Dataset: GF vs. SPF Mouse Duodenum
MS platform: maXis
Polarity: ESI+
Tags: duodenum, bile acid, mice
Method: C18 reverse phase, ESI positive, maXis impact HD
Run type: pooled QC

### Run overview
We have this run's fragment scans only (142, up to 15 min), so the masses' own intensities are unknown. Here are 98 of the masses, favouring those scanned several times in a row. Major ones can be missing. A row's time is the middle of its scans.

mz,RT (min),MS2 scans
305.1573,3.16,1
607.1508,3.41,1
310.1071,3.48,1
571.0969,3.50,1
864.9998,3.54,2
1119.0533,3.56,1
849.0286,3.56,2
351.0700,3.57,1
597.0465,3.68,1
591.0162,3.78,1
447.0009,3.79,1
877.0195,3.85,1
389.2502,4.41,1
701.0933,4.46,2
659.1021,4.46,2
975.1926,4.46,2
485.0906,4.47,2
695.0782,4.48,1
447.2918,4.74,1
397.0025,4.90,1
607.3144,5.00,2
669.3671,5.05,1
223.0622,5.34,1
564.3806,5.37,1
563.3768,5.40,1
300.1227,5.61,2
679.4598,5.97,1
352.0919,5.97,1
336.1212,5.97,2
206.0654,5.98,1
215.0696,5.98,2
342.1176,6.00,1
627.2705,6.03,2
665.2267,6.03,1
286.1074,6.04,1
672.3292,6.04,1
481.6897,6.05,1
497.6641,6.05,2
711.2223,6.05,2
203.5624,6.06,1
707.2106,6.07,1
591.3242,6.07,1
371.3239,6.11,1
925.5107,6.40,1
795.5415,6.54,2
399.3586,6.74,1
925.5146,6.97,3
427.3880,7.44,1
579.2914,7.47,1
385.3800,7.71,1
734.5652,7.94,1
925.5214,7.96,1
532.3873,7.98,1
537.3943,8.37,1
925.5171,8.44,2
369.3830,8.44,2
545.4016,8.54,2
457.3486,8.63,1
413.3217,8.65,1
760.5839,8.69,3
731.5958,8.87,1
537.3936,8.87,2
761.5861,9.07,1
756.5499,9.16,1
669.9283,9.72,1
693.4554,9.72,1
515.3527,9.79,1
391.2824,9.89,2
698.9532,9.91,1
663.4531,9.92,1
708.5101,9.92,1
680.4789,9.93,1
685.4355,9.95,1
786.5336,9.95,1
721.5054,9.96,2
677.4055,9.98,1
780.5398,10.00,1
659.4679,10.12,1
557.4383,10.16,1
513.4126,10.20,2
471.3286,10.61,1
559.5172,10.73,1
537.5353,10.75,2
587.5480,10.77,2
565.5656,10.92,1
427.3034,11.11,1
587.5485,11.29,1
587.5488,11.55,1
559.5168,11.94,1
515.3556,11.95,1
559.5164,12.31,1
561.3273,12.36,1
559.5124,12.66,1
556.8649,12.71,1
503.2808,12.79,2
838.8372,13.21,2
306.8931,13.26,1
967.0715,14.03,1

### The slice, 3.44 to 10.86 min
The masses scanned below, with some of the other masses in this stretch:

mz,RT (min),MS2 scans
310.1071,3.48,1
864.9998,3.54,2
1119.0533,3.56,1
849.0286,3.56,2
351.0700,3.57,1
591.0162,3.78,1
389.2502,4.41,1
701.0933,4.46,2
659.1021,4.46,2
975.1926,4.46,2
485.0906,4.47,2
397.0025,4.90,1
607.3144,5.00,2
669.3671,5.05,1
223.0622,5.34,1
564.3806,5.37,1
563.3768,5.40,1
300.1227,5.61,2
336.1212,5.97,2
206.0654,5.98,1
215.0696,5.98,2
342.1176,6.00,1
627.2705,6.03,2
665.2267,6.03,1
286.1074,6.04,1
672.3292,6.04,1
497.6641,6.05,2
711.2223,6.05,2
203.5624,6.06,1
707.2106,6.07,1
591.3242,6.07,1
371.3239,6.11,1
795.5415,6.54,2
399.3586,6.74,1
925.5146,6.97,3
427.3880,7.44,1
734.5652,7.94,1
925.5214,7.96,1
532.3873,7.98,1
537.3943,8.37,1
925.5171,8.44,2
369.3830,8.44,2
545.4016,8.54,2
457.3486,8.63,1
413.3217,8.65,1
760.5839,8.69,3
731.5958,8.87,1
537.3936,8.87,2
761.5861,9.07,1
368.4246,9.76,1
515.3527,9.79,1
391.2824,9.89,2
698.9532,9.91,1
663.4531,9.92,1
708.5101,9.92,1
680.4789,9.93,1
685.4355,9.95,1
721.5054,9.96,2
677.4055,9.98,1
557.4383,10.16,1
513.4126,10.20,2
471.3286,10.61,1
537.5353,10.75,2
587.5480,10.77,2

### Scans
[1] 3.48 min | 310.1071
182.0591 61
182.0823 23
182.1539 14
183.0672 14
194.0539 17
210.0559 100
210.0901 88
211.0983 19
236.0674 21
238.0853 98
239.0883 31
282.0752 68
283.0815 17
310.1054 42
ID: Ion C18H16NO4+, likely [M+H]+ of C18H15NO4; structure open. Estimated probability 0.83.
Possible structures for C18H15NO4 [M+H]+ (probability): 16% ethyl 4-(1,3-dioxo-4H-isoquinolin-2-yl)benzoate, CCOC(=O)c1ccc(N2C(=O)Cc3ccccc3C2=O)cc1; 3% CCOC(=O)c1cnc2c(ccc3cc4c(cc32)OCCO4)c1; 81% other
Fragment ions: 182.0591: C12H8NO+ (C6H8O3 lost); 183.0672: C12H9NO+•; 210.0559: C13H8NO2+ (C5H8O2 lost); 211.0983: C14H13NO+•; 238.0853: C15H12NO2+ (C3H4O2 lost); 282.0752: C16H12NO4+ (C2H4 lost); 310.1054: precursor

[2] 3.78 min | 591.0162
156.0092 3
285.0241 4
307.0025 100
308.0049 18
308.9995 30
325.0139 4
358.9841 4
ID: Ion formula C20H18Cl2N8NaO4S2+; adduct and structure open. Estimated probability 0.97. Likely class: Benzene and substituted derivatives.

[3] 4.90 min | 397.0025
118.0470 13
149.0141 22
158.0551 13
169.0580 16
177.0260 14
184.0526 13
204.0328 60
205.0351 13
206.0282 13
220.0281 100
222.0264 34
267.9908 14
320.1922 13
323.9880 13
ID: No formula scored well. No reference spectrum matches.

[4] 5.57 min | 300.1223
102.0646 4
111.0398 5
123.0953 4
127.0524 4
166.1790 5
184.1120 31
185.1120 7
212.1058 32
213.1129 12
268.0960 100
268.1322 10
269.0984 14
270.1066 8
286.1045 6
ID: Ion formula C17H18NO4+; adduct and structure open. This scan alone may not settle the call. Estimated probability 0.92.
Fragment ions: 184.1120: C13H14N+ (C4H4O4 lost); 268.0960: C16H14NO3+ (CH4O lost)

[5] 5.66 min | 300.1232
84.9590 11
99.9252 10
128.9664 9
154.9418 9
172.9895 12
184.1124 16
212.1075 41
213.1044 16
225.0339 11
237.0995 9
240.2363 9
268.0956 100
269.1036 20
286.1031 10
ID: Ion C17H18NO4+, likely [M+H]+ of C17H17NO4; structure open. Estimated probability 0.70.
Fragment ions: 184.1124: C13H14N+ (C4H4O4 lost); 212.1075: C14H14NO+ (C3H4O3 lost); 268.0956: C16H14NO3+ (CH4O lost); 269.1036: C16H15NO3+•

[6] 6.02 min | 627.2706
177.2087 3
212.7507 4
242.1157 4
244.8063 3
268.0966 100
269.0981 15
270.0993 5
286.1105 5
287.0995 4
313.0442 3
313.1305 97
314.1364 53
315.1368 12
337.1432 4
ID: Ion formula C36H39N2O8+; adduct and structure open. Estimated probability 0.99. Likely class: Coumarins and derivatives.
Fragment ions: 268.0966: C16H14NO3+; 313.1305: C18H19NO4+•; 314.1364: C15H22O7+•

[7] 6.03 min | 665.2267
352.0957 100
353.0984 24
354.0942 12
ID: Best ion formula, uncertain: C36H38KN2O8+. This ion alone may not settle the call. Estimated probability 0.59.
Fragment ions: 354.0942: C14H21KNO7+

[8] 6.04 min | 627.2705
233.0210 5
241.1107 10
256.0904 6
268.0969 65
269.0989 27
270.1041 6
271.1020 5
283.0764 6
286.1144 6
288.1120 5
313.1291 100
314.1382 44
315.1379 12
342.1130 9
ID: Best ion formula, uncertain: C36H39N2O8+. Estimated probability 0.60.
Possible structures for C36H38N2O8 [M+H]+ (probability): 14% CCOC(=O)C(C1=NCCCCC1)=C(O)c1ccccc1C(=O)N1CCCCC=C1C(C(=O)OCC)=C1OC(=O)c2ccccc21; 10% CCOC(=O)C(C1=CCCCCN1C(=O)c1ccccc1C(=O)C(C(=O)OCC)C1=NCCCCC1)=C1OC(=O)c2ccccc21; 76% other
Fragment ions: 241.1107: C15H15NO2+•; 268.0969: C16H14NO3+; 283.0764: C20H11O2+; 313.1291: C15H21O7+; 314.1382: C18H20NO4+; 315.1379: C22H19O2+; 342.1130: C22H16NO3+

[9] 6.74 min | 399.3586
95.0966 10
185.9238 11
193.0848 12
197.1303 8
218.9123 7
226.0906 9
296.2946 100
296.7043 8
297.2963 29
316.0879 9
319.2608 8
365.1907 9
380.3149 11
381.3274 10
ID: Ion C23H47N2O3+, likely [M+H]+ of C23H46N2O3; structure open. Estimated probability 0.79. Likely class: Carboxylic acids and derivatives.
Possible structures for C23H46N2O3 [M+H]+ (probability): 49% pendecamaine, CCCCCCCCCCCCCCCC(=O)NCCC[N+](C)(C)CC(=O)[O-]; 51% other
Fragment ions: 296.2946: C19H38NO+ (C4H9NO2 lost)

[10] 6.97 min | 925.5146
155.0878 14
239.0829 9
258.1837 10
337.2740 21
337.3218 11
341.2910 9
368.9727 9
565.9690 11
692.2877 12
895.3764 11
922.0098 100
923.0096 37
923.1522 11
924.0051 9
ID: Best ion formula, uncertain: C45H83O15P2+. This scan alone may not settle the call. Much of the strong signal is not assigned to this ion.

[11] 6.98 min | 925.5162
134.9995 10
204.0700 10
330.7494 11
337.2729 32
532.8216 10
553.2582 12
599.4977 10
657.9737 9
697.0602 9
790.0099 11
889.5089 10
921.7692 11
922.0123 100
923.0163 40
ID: Best ion formula, uncertain: C45H83O15P2+. This scan alone may not settle the call. Much of the strong signal is not assigned to this ion.

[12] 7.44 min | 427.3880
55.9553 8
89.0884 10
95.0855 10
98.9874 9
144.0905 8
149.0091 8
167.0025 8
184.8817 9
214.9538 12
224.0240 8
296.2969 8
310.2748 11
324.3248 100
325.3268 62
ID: Best ion formula, uncertain: C25H51N2O3+. Estimated probability 0.58.
Possible structures for C25H50N2O3 [M+H]+ (probability): 29% carboxymethyl-dimethyl-[3-(octadecanoylamino)propyl]azanium, CCCCCCCCCCCCCCCCCC(=O)NCCC[N+](C)(C)CC(=O)[O-]; 4% CC(C)CCCCCCCCCCCCCCC(=O)NCCC[N+](C)(C)CC(=O)[O-]; 67% other
Fragment ions: 95.0855: C7H11+; 310.2748: C19H36NO2+ (C6H15NO lost); 324.3248: C21H42NO+ (C4H9NO2 lost)

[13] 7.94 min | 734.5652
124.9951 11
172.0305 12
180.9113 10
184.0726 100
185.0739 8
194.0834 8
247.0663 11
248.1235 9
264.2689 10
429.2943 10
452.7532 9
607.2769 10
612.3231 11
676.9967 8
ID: Lipid: PC 32:0 (C40H80NO8P, [M+H]+).
Fragment ions: 184.0726: C5H15NO4P+; 264.2689: C18H34N+

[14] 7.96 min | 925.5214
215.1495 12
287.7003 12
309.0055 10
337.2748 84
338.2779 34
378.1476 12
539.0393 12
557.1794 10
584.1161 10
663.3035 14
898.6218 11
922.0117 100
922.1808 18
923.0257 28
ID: Best ion formula, uncertain: C45H83O15P2+. This scan alone may not settle the call. Much of the strong signal is not assigned to this ion.

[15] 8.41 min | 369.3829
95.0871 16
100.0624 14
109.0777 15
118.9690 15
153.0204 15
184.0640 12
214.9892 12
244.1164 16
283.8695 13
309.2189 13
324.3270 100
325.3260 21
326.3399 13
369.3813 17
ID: Best ion formula, uncertain: C23H49N2O+. This scan alone may not settle the call.

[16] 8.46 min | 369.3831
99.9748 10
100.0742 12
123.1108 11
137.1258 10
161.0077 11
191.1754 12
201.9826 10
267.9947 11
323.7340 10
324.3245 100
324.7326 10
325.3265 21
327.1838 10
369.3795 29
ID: Ion C23H49N2O+, likely [M+H]+ of C23H48N2O; structure open.

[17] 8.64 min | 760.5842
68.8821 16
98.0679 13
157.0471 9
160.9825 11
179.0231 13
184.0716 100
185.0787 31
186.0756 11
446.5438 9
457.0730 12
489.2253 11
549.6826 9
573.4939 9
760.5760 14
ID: Ion formula C42H83NO8P+; adduct and structure open.

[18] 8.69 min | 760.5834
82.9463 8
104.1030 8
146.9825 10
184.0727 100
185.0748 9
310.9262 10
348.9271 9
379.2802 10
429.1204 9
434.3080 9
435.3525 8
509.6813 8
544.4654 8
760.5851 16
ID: Likely the lipid PC 34:1 (C42H82NO8P, [M+H]+). Estimated probability 0.75.
Fragment ions: 184.0727: C5H15NO4P+; 760.5851: precursor

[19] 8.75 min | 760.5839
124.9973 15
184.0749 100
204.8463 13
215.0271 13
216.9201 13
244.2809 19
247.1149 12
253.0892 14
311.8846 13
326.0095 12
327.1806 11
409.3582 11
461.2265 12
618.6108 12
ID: [M+H]+ of PC 34:1, C42H82NO8P.

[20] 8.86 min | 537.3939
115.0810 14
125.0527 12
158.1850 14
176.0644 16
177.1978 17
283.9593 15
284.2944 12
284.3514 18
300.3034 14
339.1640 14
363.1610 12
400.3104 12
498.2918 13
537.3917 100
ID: Best ion formula, uncertain: C35H53O4+. This scan alone may not settle the call. Much of the strong signal is not assigned to this ion.

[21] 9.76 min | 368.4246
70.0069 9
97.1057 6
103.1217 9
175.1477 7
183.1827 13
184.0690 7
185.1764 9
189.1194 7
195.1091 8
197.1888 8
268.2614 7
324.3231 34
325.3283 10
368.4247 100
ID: Best ion formula, uncertain: C25H54N+.

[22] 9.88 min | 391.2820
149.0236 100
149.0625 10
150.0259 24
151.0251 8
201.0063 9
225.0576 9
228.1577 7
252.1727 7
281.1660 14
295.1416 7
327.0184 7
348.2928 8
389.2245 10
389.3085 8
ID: Best ion formula, uncertain: C22H40NaO4+.

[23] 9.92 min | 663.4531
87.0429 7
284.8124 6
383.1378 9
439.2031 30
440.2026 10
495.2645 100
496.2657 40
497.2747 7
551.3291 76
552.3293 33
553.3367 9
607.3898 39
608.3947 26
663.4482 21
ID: Neutral formula C42H63O4P ([M+H]+); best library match Tris(2,4-di-tert-butylphenyl)phosphate, SMILES CC(C)(C)c1ccc(OP(=O)(Oc2ccc(C(C)(C)C)cc2C(C)(C)C)Oc2ccc(C(C)(C)C)cc2C(C)(C)C)c(C(C)(C)C)c1. Compound class: Organic acids and derivatives > Organic phosphoric acids and derivatives.
Fragment ions: 439.2031: C26H32O4P+; 495.2645: C30H40O4P+ (C12H24 lost); 551.3291: C34H48O4P+ (C8H16 lost); 607.3898: C38H56O4P+ (C4H8 lost); 663.4482: precursor

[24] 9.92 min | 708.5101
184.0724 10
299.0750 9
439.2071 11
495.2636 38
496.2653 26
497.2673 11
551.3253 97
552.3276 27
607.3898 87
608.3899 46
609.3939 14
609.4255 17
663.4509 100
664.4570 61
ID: Precursor loses C2H7N to 663.4509. Tentative formulas, best first: C37H76NO7P2+ 0.12. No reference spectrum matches.

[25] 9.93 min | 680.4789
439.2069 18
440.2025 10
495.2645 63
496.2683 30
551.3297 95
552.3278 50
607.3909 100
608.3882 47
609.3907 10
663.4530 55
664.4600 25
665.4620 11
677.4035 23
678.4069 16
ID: Elutes with scan 23, and together they fit one molecule, C42H63O4P, as [M+H]+ there and [M+NH4]+ here. The ion is then C42H67NO4P+.
Fragment ions: 495.2645: C30H40O4P+ (C12H27N lost); 551.3297: C34H48O4P+ (C8H19N lost); 607.3909: C38H56O4P+ (C4H11N lost); 608.3882: C37H55NO4P+ (C5H12 lost); 663.4530: C42H64O4P+ (NH3 lost); 664.4600: C42H65O4P+•

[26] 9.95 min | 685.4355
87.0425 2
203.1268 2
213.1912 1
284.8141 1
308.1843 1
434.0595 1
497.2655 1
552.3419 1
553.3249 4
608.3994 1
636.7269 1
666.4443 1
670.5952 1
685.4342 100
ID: Comes out with scan 23, and the two masses fit one molecule, C42H63O4P, as [M+H]+ there and [M+Na]+ here. That would make the ion C42H63NaO4P+.

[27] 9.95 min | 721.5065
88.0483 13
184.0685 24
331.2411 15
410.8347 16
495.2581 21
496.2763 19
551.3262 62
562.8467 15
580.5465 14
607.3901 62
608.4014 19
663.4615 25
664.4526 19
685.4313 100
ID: Best ion formula, uncertain: C44H70N2O4P+. This ion alone may not settle the call.

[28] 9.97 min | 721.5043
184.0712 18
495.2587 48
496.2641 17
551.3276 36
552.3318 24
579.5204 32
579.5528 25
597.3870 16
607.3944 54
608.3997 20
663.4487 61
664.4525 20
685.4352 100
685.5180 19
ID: Best ion formula, uncertain: C44H70N2O4P+. This ion alone may not settle the call.

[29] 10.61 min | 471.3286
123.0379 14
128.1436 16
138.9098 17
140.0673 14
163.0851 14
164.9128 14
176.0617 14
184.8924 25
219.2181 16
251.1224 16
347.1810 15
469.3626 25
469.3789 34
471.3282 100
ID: No formula scored well. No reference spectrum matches.

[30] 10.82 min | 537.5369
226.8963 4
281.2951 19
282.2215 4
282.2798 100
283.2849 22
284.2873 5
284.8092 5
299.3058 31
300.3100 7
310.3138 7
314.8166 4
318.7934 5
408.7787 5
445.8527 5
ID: Best ion formula, uncertain: C34H69N2O2+. This scan alone may not settle the call. Estimated probability 0.68.
Possible structures for C34H68N2O2 [M+H]+ (probability): 24% N-[2-(hexadecanoylamino)ethyl]hexadecanamide, CCCCCCCCCCCCCCCC(=O)NCCNC(=O)CCCCCCCCCCCCCCC; 4% 2-hexyl-N-[2-(2-hexyldecanoylamino)ethyl]decanamide, CCCCCCCCC(CCCCCC)C(=O)NCCNC(=O)C(CCCCCC)CCCCCCCC; 72% other
Fragment ions: 281.2951: C18H37N2+; 282.2798: C18H36NO+; 299.3058: C18H39N2O+

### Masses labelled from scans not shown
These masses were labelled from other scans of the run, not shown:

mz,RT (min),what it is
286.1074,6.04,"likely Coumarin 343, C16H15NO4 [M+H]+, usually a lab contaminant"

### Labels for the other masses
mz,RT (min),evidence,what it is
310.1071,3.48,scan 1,probably C18H15NO4 [M+H]+
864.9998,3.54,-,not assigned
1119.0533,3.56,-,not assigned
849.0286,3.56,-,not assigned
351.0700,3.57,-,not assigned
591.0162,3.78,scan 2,C20H18Cl2N8NaO4S2+
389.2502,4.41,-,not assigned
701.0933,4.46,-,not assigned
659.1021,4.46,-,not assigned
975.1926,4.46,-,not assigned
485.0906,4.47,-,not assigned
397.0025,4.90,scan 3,not assigned
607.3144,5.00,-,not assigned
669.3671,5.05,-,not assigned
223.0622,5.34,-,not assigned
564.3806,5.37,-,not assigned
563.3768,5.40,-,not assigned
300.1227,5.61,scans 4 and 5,probably C17H17NO4 [M+H]+
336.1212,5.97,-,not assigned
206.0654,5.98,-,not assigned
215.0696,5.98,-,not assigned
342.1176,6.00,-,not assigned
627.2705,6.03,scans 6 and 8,C36H39N2O8+
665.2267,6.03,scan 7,tentatively C36H38KN2O8+
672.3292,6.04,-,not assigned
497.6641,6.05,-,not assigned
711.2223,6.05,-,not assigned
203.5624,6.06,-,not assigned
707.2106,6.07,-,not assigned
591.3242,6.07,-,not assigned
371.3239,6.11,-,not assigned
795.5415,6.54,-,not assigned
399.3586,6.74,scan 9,probably C23H46N2O3 [M+H]+
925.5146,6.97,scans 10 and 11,tentatively C45H83O15P2+ (the spectrum may be mixed)
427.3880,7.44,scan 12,tentatively C25H51N2O3+
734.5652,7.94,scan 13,"PC 32:0, C40H80NO8P [M+H]+"
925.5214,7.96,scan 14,tentatively C45H83O15P2+ (the spectrum may be mixed)
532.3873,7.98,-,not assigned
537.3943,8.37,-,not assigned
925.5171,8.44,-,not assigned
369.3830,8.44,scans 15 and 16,probably C23H48N2O [M+H]+
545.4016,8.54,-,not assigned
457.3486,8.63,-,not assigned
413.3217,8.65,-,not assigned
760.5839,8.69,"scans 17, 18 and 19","likely PC 34:1, C42H82NO8P [M+H]+"
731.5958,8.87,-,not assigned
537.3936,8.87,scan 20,tentatively C35H53O4+ (the spectrum may be mixed)
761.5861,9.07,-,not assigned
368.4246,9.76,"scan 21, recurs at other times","tentatively C25H54N+ (perhaps background, or a peak's tail)"
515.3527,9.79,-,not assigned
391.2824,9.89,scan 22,tentatively C22H40NaO4+
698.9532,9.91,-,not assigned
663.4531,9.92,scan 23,"putatively Tris(2,4-di-tert-butylphenyl)phosphate, C42H63O4P [M+H]+, usually a lab contaminant"
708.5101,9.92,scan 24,not assigned
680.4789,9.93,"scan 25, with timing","probably [M+NH4]+ of the molecule that gives 663.4531 (putatively Tris(2,4-di-tert-butylphenyl)phosphate), usually a lab contaminant"
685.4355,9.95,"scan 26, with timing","probably [M+Na]+ of the molecule that gives 663.4531 (putatively Tris(2,4-di-tert-butylphenyl)phosphate), usually a lab contaminant"
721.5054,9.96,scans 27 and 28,tentatively C44H70N2O4P+
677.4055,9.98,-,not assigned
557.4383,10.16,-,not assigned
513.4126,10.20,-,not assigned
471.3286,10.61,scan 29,not assigned
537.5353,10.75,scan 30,tentatively C34H69N2O2+
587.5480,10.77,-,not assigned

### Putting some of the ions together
- At 9.92 min, 3 masses probably come from one molecule, putatively Tris(2,4-di-tert-butylphenyl)phosphate (C42H63O4P), usually a lab contaminant: 663.4531 [M+H]+, 685.4355 [M+Na]+ and 680.4789 [M+NH4]+.